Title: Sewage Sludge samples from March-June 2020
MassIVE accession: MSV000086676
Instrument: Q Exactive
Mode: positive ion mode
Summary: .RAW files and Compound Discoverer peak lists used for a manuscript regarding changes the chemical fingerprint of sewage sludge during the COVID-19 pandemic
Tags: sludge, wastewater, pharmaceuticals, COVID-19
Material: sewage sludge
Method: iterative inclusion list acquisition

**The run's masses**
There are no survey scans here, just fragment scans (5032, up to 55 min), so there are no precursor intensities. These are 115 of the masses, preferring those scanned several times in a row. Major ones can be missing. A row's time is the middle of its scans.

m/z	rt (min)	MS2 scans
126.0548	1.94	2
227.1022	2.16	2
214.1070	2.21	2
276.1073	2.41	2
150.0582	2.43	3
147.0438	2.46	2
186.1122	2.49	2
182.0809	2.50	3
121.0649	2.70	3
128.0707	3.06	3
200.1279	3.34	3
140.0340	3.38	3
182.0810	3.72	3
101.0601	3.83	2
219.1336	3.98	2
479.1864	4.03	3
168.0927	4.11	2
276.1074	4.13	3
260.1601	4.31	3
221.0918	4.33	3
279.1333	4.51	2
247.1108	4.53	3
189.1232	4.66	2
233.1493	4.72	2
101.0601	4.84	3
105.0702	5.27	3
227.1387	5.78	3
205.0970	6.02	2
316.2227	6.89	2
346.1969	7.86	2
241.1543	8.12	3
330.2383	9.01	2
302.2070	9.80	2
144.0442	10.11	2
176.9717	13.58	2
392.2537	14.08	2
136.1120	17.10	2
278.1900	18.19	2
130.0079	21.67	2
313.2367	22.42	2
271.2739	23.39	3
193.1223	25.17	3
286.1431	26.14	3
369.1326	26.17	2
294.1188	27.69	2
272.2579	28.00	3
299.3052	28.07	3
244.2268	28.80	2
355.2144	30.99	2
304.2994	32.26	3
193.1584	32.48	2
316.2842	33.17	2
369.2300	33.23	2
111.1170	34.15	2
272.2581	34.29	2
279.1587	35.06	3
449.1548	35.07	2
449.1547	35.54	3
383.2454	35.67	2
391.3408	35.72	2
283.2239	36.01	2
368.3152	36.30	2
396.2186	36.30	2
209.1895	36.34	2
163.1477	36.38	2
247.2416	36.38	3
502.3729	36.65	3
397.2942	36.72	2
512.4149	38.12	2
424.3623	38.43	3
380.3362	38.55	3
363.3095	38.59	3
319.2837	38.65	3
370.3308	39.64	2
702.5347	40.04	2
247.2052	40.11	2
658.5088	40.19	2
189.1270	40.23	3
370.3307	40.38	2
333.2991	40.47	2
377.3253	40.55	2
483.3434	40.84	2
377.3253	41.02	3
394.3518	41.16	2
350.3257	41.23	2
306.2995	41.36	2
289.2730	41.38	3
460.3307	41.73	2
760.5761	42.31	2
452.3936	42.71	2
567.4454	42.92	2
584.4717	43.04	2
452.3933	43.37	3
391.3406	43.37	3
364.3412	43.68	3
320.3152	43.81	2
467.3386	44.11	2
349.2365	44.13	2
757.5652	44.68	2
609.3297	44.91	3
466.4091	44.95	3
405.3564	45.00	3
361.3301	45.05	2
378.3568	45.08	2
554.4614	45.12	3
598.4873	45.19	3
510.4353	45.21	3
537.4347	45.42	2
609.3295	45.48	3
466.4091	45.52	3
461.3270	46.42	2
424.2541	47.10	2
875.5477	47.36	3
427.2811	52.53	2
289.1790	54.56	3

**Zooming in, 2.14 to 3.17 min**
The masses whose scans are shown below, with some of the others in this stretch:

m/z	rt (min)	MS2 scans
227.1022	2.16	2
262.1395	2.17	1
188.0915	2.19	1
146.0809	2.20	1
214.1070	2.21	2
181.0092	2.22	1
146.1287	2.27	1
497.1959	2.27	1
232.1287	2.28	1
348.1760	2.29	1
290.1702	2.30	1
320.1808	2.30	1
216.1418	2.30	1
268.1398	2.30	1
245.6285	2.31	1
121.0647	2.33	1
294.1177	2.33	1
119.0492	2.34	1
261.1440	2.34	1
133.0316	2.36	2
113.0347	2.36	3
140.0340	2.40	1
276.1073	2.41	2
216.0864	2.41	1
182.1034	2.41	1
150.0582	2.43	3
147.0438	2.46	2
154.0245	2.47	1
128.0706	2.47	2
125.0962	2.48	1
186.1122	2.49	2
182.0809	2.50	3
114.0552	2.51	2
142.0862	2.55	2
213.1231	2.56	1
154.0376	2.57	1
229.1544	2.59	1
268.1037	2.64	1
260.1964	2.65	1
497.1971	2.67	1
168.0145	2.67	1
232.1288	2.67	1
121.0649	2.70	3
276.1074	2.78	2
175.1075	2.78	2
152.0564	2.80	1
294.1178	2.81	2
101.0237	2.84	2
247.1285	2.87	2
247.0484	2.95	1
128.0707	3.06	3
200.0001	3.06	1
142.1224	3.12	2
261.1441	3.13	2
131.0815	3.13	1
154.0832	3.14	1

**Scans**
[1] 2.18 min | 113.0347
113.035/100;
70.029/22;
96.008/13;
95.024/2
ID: Likely Uracil, O=c1cc[nH]c(=O)[nH]1 (C4H4N2O2, [M+H]+). Likely class: Diazines.
Candidates for C4H4N2O2 [M+H]+, with the chance of each:
  Uracil, O=c1cc[nH]c(=O)[nH]1 0.80
  other 0.20
Annotated peaks:
  m/z 113.035 C4H5N2O2+ precursor
  m/z 96.008 C4H2NO2+ (loss of NH3)
  m/z 95.024 C4H3N2O+ (loss of H2O)
  m/z 70.029 C3H4NO+ (loss of HNCO)

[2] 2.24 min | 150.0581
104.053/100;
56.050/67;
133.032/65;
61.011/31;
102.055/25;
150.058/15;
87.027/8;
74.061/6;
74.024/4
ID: Methionine, C5H11NO2S, [M+H]+, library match (level 2). SMILES C(CC(N)C(=O)O)SC. (Organic acids and derivatives / Carboxylic acids and derivatives).
Annotated peaks:
  m/z 150.058 C5H12NO2S+ precursor
  m/z 133.032 C5H9O2S+ (loss of NH3)
  m/z 104.053 C4H10NS+ (loss of CH2O2)
  m/z 102.055 C4H8NO2+ (loss of CH4S)
  m/z 87.027 C4H7S+ (loss of CH5NO2)
  m/z 74.061 C3H8NO+ (loss of C2H4OS)
  m/z 74.024 C2H4NO2+ (loss of C3H8S)
  m/z 61.011 C2H5S+ (loss of C3H7NO2)
  m/z 56.050 C3H6N+ (loss of C2H6O2S)

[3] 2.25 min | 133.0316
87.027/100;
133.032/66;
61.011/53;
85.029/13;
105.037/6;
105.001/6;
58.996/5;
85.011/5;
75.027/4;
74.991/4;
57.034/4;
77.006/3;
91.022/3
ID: Appears at about the same time as scan 2, and together they fit one molecule, C5H11NO2S, as [M+H]+ there and [M+H-NH3]+ here. So this ion is probably C5H9O2S+.
Candidates for C5H8O2S [M+H]+, with the chance of each:
  3-methylsulfanyloxolan-2-one, CSC1CCOC1=O 0.42
  other 0.58
Annotated peaks:
  m/z 133.032 C5H9O2S+ precursor
  m/z 105.037 C4H9OS+ (loss of CO)
  m/z 105.001 C3H5O2S+ (loss of C2H4)
  m/z 87.027 C4H7S+ (loss of CH2O2)
  m/z 85.029 C4H5O2+ (loss of CH4S)
  m/z 85.011 C4H5S+ (loss of CH4O2)
  m/z 75.027 C3H7S+ (loss of C2H2O2)
  m/z 61.011 C2H5S+ (loss of C3H4O2)
  m/z 58.996 C2H3S+ (loss of C3H6O2)

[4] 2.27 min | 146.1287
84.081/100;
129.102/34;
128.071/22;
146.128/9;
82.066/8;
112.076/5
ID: Ion C6H16N3O+, likely [M+H]+ of C6H15N3O; structure open. Likely class: Carboxylic acids and derivatives.
Candidates for C6H15N3O [M+H]+, with the chance of each:
  Lysinamide, NCCCCC(N)C(N)=O 0.48
  other 0.52
Annotated peaks:
  m/z 146.128 C6H16N3O+ precursor
  m/z 129.102 C6H13N2O+ (loss of NH3)
  m/z 84.081 C5H10N+ (loss of CH6N2O)
  m/z 82.066 C5H8N+

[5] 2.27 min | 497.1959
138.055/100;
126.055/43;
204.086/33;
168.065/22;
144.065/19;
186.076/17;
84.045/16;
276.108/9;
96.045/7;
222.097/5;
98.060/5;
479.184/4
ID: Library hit: (NAG)(NAM)-None; C19H32N2O13; [M+H]+; CC(=O)NC1C(OC2C(CO)OC(O)C(NC(C)=O)C2OC(C)C(=O)O)OC(CO)C(O)C1O. Belongs to Organic oxygen compounds > Organooxygen compounds.
Annotated peaks:
  m/z 276.108 C11H18NO7+
  m/z 204.086 C8H14NO5+ HexNAc oxonium
  m/z 186.076 C8H12NO4+
  m/z 168.065 C8H10NO3+
  m/z 144.065 C6H10NO3+
  m/z 138.055 C7H8NO2+
  m/z 126.055 C6H8NO2+
  m/z 98.060 C5H8NO+
  m/z 84.045 C4H6NO+

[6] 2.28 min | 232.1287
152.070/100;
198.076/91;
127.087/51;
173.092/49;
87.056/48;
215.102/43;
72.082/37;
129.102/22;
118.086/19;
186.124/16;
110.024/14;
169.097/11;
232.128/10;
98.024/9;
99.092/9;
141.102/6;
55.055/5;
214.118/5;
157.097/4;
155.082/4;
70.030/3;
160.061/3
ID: Ion C9H18N3O4+, likely [M+H]+ of C9H17N3O4; structure open. Likely class: Carboxylic acids and derivatives.
Candidates for C9H17N3O4 [M+H]+, with the chance of each:
  Asn-Val, CC(C)C(NC(=O)C(N)CC(N)=O)C(=O)O 0.32
  other 0.68
Annotated peaks:
  m/z 232.128 C9H18N3O4+ precursor
  m/z 215.102 C9H15N2O4+ (loss of NH3)
  m/z 214.118 C9H16N3O3+ (loss of H2O)
  m/z 186.124 C8H16N3O2+ (loss of CH2O2)
  m/z 173.092 C7H13N2O3+ (loss of C2H5NO)
  m/z 169.097 C8H13N2O2+ (loss of CH5NO2)
  m/z 157.097 C7H13N2O2+ (loss of C2H5NO2)
  m/z 155.082 C7H11N2O2+ (loss of C2H7NO2)
  m/z 152.070 C8H10NO2+
  m/z 141.102 C7H13N2O+ (loss of C2H5NO3)
  m/z 129.102 C6H13N2O+
  m/z 127.087 C6H11N2O+
  m/z 118.086 C5H12NO2+
  m/z 110.024 C5H4NO2+
  m/z 99.092 C5H11N2+
  m/z 98.024 C4H4NO2+
  m/z 87.056 C3H7N2O+
  m/z 72.082 C4H10N+
  m/z 55.055 C4H7+

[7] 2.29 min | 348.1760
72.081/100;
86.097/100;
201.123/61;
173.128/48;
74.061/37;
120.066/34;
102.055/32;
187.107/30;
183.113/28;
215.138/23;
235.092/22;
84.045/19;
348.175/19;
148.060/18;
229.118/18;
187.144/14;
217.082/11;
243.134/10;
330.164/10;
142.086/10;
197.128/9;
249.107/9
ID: Ion C14H26N3O7+, likely [M+H]+ of C14H25N3O7; structure open. Likely class: Polypeptides.
Annotated peaks:
  m/z 348.175 C14H26N3O7+ precursor
  m/z 243.134 C11H19N2O4+
  m/z 235.092 C8H15N2O6+
  m/z 217.082 C8H13N2O5+
  m/z 201.123 C9H17N2O3+
  m/z 197.128 C10H17N2O2+
  m/z 187.144 C9H19N2O2+
  m/z 183.113 C9H15N2O2+
  m/z 173.128 C8H17N2O2+
  m/z 148.060 C5H10NO4+
  m/z 142.086 C7H12NO2+
  m/z 120.066 C4H10NO3+
  m/z 102.055 C4H8NO2+
  m/z 86.097 C5H12N+
  m/z 84.045 C4H6NO+
  m/z 74.061 C3H8NO+
  m/z 72.081 C4H10N+

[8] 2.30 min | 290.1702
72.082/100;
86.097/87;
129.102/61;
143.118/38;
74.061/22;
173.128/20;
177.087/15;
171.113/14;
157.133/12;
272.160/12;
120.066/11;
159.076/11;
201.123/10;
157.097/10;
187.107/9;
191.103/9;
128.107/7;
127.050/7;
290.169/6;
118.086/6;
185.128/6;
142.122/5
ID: Ion C12H24N3O5+, likely [M+H]+ of C12H23N3O5; structure open.
Candidates for C12H23N3O5 [M+H]+, with the chance of each:
  Leu-Ala-Ser, CC(C)CC(N)C(=O)NC(C)C(=O)NC(CO)C(=O)O 0.15
  other 0.85
Annotated peaks:
  m/z 290.169 C12H24N3O5+ precursor
  m/z 191.103 C7H15N2O4+ (loss of C5H9NO)
  m/z 187.107 C8H15N2O3+
  m/z 185.128 C9H17N2O2+
  m/z 177.087 C6H13N2O4+
  m/z 173.128 C8H17N2O2+
  m/z 171.113 C8H15N2O2+
  m/z 159.076 C6H11N2O3+
  m/z 157.133 C8H17N2O+
  m/z 157.097 C7H13N2O2+
  m/z 143.118 C7H15N2O+
  m/z 142.122 C8H16NO+
  m/z 129.102 C6H13N2O+
  m/z 128.107 C7H14NO+
  m/z 127.050 C5H7N2O2+
  m/z 120.066 C4H10NO3+
  m/z 118.086 C5H12NO2+
  m/z 86.097 C5H12N+
  m/z 74.061 C3H8NO+
  m/z 72.082 C4H10N+

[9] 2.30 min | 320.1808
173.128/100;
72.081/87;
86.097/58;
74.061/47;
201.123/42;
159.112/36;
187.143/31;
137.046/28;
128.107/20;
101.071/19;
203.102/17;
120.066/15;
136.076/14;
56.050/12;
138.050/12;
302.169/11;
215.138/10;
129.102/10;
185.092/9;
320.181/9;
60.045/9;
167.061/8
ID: Ion C13H26N3O6+, likely [M+H]+ of C13H25N3O6; structure open. Likely class: Polypeptides.
Candidates for C13H25N3O6 [M+H]+, with the chance of each:
  Val-Thr-Thr, CC(C)C(N)C(=O)NC(C(=O)NC(C(=O)O)C(C)O)C(C)O 0.48
  other 0.52
Annotated peaks:
  m/z 320.181 C13H26N3O6+ precursor
  m/z 203.102 C8H15N2O4+
  m/z 201.123 C9H17N2O3+
  m/z 185.092 C8H13N2O3+
  m/z 173.128 C8H17N2O2+
  m/z 167.061 C11H7N2+
  m/z 159.112 C7H15N2O2+
  m/z 137.046 C4H9O5+
  m/z 136.076 C8H10NO+
  m/z 129.102 C6H13N2O+
  m/z 128.107 C7H14NO+
  m/z 120.066 C4H10NO3+
  m/z 101.071 C4H9N2O+
  m/z 86.097 C5H12N+
  m/z 74.061 C3H8NO+
  m/z 72.081 C4H10N+
  m/z 60.045 C2H6NO+
  m/z 56.050 C3H6N+

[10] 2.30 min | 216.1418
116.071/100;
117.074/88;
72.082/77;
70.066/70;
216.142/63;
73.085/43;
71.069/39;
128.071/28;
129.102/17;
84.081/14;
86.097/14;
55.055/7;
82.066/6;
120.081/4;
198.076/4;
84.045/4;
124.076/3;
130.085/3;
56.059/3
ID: Likely Valylproline, CC(C)C(N)C(=O)N1CCCC1C(=O)O or a close isomer (C10H18N2O3, [M+H]+). Likely class: Carboxylic acids and derivatives. The selected precursor is its M+1 isotope peak.

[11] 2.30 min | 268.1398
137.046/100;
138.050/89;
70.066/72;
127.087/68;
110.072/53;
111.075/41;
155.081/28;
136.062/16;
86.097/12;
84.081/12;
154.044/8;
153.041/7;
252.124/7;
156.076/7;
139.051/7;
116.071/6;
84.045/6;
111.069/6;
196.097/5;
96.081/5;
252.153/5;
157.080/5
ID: Ion formula probably C11H18N5O3+.
Annotated peaks:
  m/z 156.076 C6H10N3O2+
  m/z 153.041 C5H5N4O2+
  m/z 137.046 C5H5N4O+
  m/z 136.062 C5H6N5+
  m/z 127.087 C6H11N2O+
  m/z 116.071 C5H10NO2+
  m/z 110.072 C5H8N3+
  m/z 96.081 C6H10N+
  m/z 86.097 C5H12N+
  m/z 84.081 C5H10N+
  m/z 84.045 C4H6NO+
  m/z 70.066 C4H8N+

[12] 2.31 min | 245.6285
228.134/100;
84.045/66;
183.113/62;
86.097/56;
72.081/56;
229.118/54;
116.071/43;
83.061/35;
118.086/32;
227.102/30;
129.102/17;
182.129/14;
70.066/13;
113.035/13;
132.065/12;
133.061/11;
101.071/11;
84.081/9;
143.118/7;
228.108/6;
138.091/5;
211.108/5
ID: Formula: undetermined. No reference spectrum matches.

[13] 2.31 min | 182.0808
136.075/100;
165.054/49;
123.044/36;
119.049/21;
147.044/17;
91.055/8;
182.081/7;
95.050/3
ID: Tyrosine, NC(Cc1ccc(O)cc1)C(=O)O; C9H11NO3, [M+H]+. No standard was run. Likely class: Carboxylic acids and derivatives.
Candidates for C9H11NO3 [M+H]+, with the chance of each:
  Tyrosine, NC(Cc1ccc(O)cc1)C(=O)O 0.92
  other 0.08
Annotated peaks:
  m/z 182.081 C9H12NO3+ precursor
  m/z 165.054 C9H9O3+ (loss of NH3)
  m/z 147.044 C9H7O2+ (loss of H2O + NH3)
  m/z 136.075 C8H10NO+ tyrosine immonium
  m/z 123.044 C7H7O2+ (loss of C2H5NO)
  m/z 119.049 C8H7O+ (loss of CH5NO2)
  m/z 91.055 C7H7+ benzyl/tropylium

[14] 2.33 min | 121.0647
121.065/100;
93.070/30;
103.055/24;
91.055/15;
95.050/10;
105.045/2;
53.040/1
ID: Composition C8H9O+; not identified further.
Annotated peaks:
  m/z 121.065 C8H9O+ precursor
  m/z 103.055 C8H7+ (loss of H2O)
  m/z 95.050 C6H7O+ (loss of C2H2)
  m/z 93.070 C7H9+ (loss of CO)
  m/z 91.055 C7H7+ (loss of CH2O)
  m/z 53.040 C4H5+ (loss of C4H4O)

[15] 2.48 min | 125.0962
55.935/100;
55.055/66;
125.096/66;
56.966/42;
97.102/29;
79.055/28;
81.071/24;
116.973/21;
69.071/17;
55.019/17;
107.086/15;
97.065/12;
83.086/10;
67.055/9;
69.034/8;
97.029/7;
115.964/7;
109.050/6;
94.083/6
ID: Composition C8H13O+; not identified further.
Annotated peaks:
  m/z 125.096 C8H13O+ precursor
  m/z 107.086 C8H11+ (loss of H2O)
  m/z 97.102 C7H13+ (loss of CO)
  m/z 97.065 C6H9O+ (loss of C2H4)
  m/z 83.086 C6H11+ (loss of C2H2O)
  m/z 81.071 C6H9+ (loss of C2H4O)
  m/z 79.055 C6H7+ (loss of C2H6O)
  m/z 69.071 C5H9+ (loss of C3H4O)
  m/z 69.034 C4H5O+ (loss of C4H8)
  m/z 67.055 C5H7+ (loss of C3H6O)
  m/z 55.055 C4H7+ (loss of C4H6O)
  m/z 55.019 C3H3O+ (loss of C5H10)

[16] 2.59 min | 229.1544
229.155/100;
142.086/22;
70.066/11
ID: Ion formula probably C11H21N2O3+. Likely class: Carboxylic acids and derivatives.
Annotated peaks:
  m/z 229.155 C11H21N2O3+ precursor
  m/z 142.086 C7H12NO2+ (loss of C4H9NO)
  m/z 70.066 C4H8N+

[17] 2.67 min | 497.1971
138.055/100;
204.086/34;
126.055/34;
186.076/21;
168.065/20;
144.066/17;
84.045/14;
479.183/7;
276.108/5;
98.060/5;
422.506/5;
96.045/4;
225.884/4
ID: Likely (NAG)(NAM)-None, CC(=O)NC1C(OC2C(CO)OC(O)C(NC(C)=O)C2OC(C)C(=O)O)OC(CO)C(O)C1O or a close isomer (C19H32N2O13, [M+H]+). Likely class: Organooxygen compounds.
Candidates for C19H32N2O13 [M+H]+, with the chance of each:
  (NAG)(NAM)-None, CC(=O)NC1C(OC2C(CO)OC(O)C(NC(C)=O)C2OC(C)C(=O)O)OC(CO)C(O)C1O 0.24
  beta-MurNAc-(1->4)-GlcpNAc, CC(=O)NC1C(O)OC(CO)C(OC2OC(CO)C(O)C(OC(C)C(=O)O)C2NC(C)=O)C1O 0.15
  other 0.61
Annotated peaks:
  m/z 276.108 C11H18NO7+
  m/z 204.086 C8H14NO5+
  m/z 186.076 C8H12NO4+
  m/z 168.065 C8H10NO3+
  m/z 144.066 C6H10NO3+
  m/z 138.055 C7H8NO2+
  m/z 126.055 C6H8NO2+
  m/z 98.060 C5H8NO+
  m/z 96.045 C5H6NO+
  m/z 84.045 C4H6NO+

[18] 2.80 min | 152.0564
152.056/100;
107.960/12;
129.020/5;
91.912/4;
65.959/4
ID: Composition C5H6N5O+; not identified further. This scan alone may not settle the call.

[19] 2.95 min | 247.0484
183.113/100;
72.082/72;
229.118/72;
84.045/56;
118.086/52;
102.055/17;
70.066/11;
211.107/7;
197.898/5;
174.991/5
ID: Low-mass fragments fit 102.055 C4H8NO2+, 84.045 C4H6NO+. Commonly read as 84.045 (glutamate or glutamine fragment), though other structures fit. Formula: undetermined. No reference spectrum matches.

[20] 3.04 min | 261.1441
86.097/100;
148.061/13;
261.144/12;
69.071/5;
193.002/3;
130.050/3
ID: Likely Leu-Glu, CC(C)CC(N)C(=O)NC(CCC(=O)O)C(=O)O or a close isomer (C11H20N2O5, [M+H]+). Likely class: Carboxylic acids and derivatives.
Annotated peaks:
  m/z 261.144 C11H21N2O5+ precursor
  m/z 148.061 C5H10NO4+
  m/z 86.097 C5H12N+
  m/z 69.071 C5H9+

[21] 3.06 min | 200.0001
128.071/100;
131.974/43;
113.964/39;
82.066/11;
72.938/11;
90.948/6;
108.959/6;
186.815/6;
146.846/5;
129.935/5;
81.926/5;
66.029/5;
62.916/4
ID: Reads as inorganic or metal-containing ion.

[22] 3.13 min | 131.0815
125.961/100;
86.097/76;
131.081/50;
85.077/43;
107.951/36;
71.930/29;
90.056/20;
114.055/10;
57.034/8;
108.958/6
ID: Ion formula probably C5H11N2O2+. This scan alone may not settle the call. Much of the strong signal is not assigned to this ion.

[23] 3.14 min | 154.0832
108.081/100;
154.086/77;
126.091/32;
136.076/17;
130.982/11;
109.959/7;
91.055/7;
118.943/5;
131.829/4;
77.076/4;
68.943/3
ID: Ion C8H12NO2+, likely [M+H]+ of C8H11NO2; structure open.
Annotated peaks:
  m/z 154.086 C8H12NO2+ precursor
  m/z 136.076 C8H10NO+ (loss of H2O)
  m/z 126.091 C7H12NO+ (loss of CO)
  m/z 108.081 C7H10N+ (loss of CH2O2)
  m/z 91.055 C7H7+ (loss of CH5NO2)

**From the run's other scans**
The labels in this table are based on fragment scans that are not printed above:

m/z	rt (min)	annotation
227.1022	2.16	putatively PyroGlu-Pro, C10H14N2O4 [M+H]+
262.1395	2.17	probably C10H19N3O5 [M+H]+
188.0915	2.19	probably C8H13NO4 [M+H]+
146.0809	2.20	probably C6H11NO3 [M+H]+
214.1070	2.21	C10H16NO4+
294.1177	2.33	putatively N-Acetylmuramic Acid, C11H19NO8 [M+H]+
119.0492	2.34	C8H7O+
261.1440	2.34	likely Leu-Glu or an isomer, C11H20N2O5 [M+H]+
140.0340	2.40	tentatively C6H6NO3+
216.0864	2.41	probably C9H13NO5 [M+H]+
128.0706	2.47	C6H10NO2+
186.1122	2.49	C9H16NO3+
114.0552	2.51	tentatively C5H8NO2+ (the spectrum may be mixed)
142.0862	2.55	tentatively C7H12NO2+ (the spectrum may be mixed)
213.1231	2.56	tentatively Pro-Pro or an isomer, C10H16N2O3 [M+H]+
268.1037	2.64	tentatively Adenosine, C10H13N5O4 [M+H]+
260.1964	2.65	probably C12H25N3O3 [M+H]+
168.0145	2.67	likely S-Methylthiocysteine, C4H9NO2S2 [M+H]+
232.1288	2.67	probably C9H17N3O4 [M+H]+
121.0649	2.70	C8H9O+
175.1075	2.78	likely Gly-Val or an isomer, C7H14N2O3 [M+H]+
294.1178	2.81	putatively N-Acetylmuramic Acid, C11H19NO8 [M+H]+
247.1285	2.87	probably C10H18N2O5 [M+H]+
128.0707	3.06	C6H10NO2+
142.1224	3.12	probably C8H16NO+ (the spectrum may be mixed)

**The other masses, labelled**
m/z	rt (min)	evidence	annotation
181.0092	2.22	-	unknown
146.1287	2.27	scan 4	probably C6H15N3O [M+H]+
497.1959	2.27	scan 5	putatively (NAG)(NAM)-None, C19H32N2O13 [M+H]+
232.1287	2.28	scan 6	probably C9H17N3O4 [M+H]+
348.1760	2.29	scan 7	probably C14H25N3O7 [M+H]+
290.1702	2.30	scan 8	probably C12H23N3O5 [M+H]+
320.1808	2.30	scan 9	probably C13H25N3O6 [M+H]+
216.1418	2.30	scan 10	perhaps an isotope peak of C10H19N2O3+
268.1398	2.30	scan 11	tentatively C11H18N5O3+
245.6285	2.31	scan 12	unknown
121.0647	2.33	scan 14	C8H9O+
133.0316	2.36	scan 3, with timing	probably [M+H-NH3]+ of the molecule that gives 150.0582 (putatively Methionine)
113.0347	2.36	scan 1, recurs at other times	likely Uracil, C4H4N2O2 [M+H]+ (perhaps background, or a peak's tail)
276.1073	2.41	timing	probably [M+H-H2O]+ of the molecule that gives 294.1177 (putatively N-Acetylmuramic Acid)
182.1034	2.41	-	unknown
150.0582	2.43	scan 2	putatively Methionine, C5H11NO2S [M+H]+
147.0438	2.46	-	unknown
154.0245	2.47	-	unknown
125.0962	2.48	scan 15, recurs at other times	C8H13O+ (perhaps background, or a peak's tail)
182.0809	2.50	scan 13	Tyrosine, C9H11NO3 [M+H]+
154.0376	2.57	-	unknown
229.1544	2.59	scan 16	tentatively C11H21N2O3+
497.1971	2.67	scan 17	likely (NAG)(NAM)-None or an isomer, C19H32N2O13 [M+H]+
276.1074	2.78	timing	probably [M+H-H2O]+ of the molecule that gives 294.1178 (putatively N-Acetylmuramic Acid)
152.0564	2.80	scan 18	probably C5H6N5O+
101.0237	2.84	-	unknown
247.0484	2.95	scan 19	unknown
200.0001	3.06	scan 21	probably an inorganic or metal-containing ion
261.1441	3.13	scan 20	likely Leu-Glu or an isomer, C11H20N2O5 [M+H]+
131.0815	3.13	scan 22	tentatively C5H11N2O2+ (the spectrum may be mixed)
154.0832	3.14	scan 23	probably C8H11NO2 [M+H]+

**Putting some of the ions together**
- At 2.33 min, 2 masses probably come from one molecule, putatively N-Acetylmuramic Acid (C11H19NO8): 294.1177 [M+H]+ and 276.1073 [M+H-H2O]+.
- At 2.43 min, 2 masses probably come from one molecule, putatively Methionine (C5H11NO2S): 150.0582 [M+H]+ and 133.0316 [M+H-NH3]+.
- At 2.81 min, 2 masses probably come from one molecule, putatively N-Acetylmuramic Acid (C11H19NO8): 294.1178 [M+H]+ and 276.1074 [M+H-H2O]+.